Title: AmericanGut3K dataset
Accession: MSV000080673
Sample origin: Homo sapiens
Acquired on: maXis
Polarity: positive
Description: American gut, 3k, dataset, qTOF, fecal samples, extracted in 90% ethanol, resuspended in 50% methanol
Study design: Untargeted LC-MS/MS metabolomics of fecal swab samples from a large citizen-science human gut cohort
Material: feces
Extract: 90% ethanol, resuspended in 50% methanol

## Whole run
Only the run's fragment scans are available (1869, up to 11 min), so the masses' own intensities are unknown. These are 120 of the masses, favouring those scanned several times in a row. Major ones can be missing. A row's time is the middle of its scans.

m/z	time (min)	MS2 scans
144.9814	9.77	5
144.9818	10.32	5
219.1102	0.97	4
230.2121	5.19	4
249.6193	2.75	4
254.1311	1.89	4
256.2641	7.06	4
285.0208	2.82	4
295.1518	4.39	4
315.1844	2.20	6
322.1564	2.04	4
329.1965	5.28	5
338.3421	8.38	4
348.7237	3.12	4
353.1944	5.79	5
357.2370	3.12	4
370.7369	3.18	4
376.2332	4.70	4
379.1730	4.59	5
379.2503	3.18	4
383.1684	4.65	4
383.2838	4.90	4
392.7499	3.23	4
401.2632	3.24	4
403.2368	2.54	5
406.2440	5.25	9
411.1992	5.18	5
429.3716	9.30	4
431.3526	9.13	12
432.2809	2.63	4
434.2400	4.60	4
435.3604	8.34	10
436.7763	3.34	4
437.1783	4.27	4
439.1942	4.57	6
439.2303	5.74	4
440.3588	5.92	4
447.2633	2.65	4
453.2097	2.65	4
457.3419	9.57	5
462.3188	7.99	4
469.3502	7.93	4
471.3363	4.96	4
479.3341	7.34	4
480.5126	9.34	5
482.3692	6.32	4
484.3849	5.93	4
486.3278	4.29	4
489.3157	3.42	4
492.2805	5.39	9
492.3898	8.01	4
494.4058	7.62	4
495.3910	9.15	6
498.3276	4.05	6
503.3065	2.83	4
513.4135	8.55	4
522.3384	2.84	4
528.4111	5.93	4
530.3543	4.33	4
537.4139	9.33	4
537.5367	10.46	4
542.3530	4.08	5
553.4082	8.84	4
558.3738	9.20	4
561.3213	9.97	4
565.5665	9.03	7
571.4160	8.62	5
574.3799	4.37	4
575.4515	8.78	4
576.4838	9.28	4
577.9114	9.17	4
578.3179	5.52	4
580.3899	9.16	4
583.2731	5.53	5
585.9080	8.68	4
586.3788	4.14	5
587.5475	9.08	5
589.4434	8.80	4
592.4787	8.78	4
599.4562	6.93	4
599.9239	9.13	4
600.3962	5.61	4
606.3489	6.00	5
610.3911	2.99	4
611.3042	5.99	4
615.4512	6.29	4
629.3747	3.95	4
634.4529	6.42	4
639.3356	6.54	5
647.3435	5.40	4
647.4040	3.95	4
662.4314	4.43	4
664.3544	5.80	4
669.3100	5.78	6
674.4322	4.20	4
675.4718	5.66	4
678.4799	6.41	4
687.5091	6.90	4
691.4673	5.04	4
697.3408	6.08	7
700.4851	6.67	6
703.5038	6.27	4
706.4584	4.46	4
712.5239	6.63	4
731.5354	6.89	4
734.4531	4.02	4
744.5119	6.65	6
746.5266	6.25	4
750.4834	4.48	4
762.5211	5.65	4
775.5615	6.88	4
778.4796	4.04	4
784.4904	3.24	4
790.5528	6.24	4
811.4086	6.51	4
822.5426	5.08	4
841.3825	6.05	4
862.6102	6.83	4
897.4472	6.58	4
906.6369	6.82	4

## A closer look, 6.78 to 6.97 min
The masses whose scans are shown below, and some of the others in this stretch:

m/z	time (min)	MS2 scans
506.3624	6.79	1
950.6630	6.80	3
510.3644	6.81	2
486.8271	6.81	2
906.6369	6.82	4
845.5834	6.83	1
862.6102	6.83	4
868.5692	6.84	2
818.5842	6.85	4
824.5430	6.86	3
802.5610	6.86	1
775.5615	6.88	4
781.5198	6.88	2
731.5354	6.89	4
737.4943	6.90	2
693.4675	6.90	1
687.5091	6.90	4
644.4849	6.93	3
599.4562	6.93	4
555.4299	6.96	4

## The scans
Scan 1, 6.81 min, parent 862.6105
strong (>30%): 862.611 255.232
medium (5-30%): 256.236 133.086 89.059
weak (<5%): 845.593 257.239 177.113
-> Likely CCCCCCCCCCCCCC(=O)OCCOCCOCCOCCOCCOCCOCCOCCOCCOCCOCCOCCOCCOCCO or a close isomer (C42H84O16, [M+NH4]+).
Assigned peaks: 89.059 C4H9O2+; 255.232 C16H31O2+; 862.611 C42H88NO16+ precursor

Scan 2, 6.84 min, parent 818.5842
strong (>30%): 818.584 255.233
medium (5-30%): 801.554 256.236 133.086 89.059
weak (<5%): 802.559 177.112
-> Likely CCCCCCCCCCCCCC(=O)OCCOCCOCCOCCOCCOCCOCCOCCOCCOCCOCCOCCOCCO or a close isomer (C40H80O15, [M+NH4]+).
Assigned peaks: 89.059 C4H9O2+; 255.233 C16H31O2+; 801.554 C40H81O15+ (loss of NH3); 818.584 C40H84NO15+ precursor

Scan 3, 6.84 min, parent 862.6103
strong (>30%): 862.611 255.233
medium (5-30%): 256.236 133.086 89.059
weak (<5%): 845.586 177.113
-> Likely CCCCCCCCCCCCCC(=O)OCCOCCOCCOCCOCCOCCOCCOCCOCCOCCOCCOCCOCCOCCO or a close isomer (C42H84O16, [M+NH4]+).
Assigned peaks: 89.059 C4H9O2+; 255.233 C16H31O2+; 862.611 C42H88NO16+ precursor

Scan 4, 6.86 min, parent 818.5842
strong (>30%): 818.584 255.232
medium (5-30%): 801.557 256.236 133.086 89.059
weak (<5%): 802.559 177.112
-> Likely CCCCCCCCCCCCCC(=O)OCCOCCOCCOCCOCCOCCOCCOCCOCCOCCOCCOCCOCCO or a close isomer (C40H80O15, [M+NH4]+).
Assigned peaks: 89.059 C4H9O2+; 255.232 C16H31O2+; 801.557 C40H81O15+ (loss of NH3); 818.584 C40H84NO15+ precursor

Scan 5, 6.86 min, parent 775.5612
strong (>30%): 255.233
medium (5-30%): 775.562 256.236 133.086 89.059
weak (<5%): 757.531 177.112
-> Best ion formula, uncertain: C39H81O14+. What was isolated is the M+2 isotope of that ion.

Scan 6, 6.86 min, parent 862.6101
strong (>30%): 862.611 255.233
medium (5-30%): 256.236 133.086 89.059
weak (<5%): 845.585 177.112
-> Likely CCCCCCCCCCCCCC(=O)OCCOCCOCCOCCOCCOCCOCCOCCOCCOCCOCCOCCOCCOCCO or a close isomer (C42H84O16, [M+NH4]+). Likely class: Fatty Acyls.
Assigned peaks: 89.059 C4H9O2+; 255.233 C16H31O2+; 862.611 C42H88NO16+ precursor

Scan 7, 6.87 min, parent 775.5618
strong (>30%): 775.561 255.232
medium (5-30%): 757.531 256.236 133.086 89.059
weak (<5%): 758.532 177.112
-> Best ion formula, uncertain: C39H81O14+. What was isolated is the M+2 isotope of that ion.

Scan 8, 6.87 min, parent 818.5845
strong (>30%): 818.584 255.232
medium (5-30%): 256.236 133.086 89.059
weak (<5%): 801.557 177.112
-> Likely CCCCCCCCCCCCCC(=O)OCCOCCOCCOCCOCCOCCOCCOCCOCCOCCOCCOCCOCCO or a close isomer (C40H80O15, [M+NH4]+).
Assigned peaks: 89.059 C4H9O2+; 255.232 C16H31O2+; 818.584 C40H84NO15+ precursor

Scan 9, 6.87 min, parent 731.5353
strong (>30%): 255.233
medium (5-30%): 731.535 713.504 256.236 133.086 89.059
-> Best ion formula, uncertain: C37H77O13+. What was isolated is the M+2 isotope of that ion.

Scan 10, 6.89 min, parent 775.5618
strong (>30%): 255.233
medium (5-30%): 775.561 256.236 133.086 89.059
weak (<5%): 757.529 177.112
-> Best ion formula, uncertain: C39H81O14+. What was isolated is the M+2 isotope of that ion.

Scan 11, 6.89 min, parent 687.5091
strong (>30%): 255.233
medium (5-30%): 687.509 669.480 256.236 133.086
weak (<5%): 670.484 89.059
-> Best ion formula, uncertain: C35H73O12+. What was isolated is the M+2 isotope of that ion.

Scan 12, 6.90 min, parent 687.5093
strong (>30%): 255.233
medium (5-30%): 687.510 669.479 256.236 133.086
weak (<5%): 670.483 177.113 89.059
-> Best ion formula, uncertain: C35H73O12+. What was isolated is the M+2 isotope of that ion.

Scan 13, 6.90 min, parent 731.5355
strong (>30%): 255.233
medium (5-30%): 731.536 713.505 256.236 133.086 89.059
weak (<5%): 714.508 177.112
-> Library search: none. Formula: undetermined. Low-mass fragments fit 89.059 C4H9O2+.

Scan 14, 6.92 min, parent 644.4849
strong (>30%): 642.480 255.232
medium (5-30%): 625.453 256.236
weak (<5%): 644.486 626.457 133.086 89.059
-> Best ion formula, uncertain: C34H71KNO7+. This ion alone may not settle the call.
Assigned peaks: 255.232 C16H31O2+

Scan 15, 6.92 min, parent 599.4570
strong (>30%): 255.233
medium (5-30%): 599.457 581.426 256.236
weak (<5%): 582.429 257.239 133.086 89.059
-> Best ion formula, uncertain: C31H65O10+. What was isolated is the M+2 isotope of that ion.

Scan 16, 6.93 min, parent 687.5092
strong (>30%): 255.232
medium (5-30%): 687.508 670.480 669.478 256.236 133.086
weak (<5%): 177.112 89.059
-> Best ion formula, uncertain: C35H73O12+. Likely class: Organooxygen compounds. What was isolated is the M+2 isotope of that ion.

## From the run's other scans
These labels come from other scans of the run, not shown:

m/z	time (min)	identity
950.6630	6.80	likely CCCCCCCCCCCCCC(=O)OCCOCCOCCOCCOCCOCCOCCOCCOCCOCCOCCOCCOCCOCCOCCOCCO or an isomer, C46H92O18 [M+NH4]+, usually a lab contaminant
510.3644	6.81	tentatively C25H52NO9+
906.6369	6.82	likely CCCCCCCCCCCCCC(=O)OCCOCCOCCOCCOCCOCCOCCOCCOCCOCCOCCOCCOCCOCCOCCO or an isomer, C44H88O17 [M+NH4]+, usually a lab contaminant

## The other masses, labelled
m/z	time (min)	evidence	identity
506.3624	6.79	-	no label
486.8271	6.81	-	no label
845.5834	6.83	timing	probably [M+H]+ of the molecule that gives 862.6102 (C42H84O16), usually a lab contaminant
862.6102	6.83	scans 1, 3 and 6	likely CCCCCCCCCCCCCC(=O)OCCOCCOCCOCCOCCOCCOCCOCCOCCOCCOCCOCCOCCOCCO or an isomer, C42H84O16 [M+NH4]+, usually a lab contaminant
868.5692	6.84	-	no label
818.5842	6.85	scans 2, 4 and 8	likely CCCCCCCCCCCCCC(=O)OCCOCCOCCOCCOCCOCCOCCOCCOCCOCCOCCOCCOCCO or an isomer, C40H80O15 [M+NH4]+, usually a lab contaminant
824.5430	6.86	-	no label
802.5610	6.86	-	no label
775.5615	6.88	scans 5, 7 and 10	perhaps an isotope peak of C39H81O14+
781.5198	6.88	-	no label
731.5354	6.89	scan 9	perhaps an isotope peak of C37H77O13+
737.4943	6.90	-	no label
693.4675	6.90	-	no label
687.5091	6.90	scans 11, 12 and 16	perhaps an isotope peak of C35H73O12+
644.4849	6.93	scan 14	tentatively C34H71KNO7+
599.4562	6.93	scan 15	perhaps an isotope peak of C31H65O10+
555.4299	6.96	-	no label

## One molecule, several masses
- At 6.83 min, 2 masses probably come from one molecule, likely CCCCCCCCCCCCCC(=O)OCCOCCOCCOCCOCCOCCOCCOCCOCCOCCOCCOCCOCCOCCO or an isomer (C42H84O16), usually a lab contaminant: 862.6102 [M+NH4]+ and 845.5834 [M+H]+.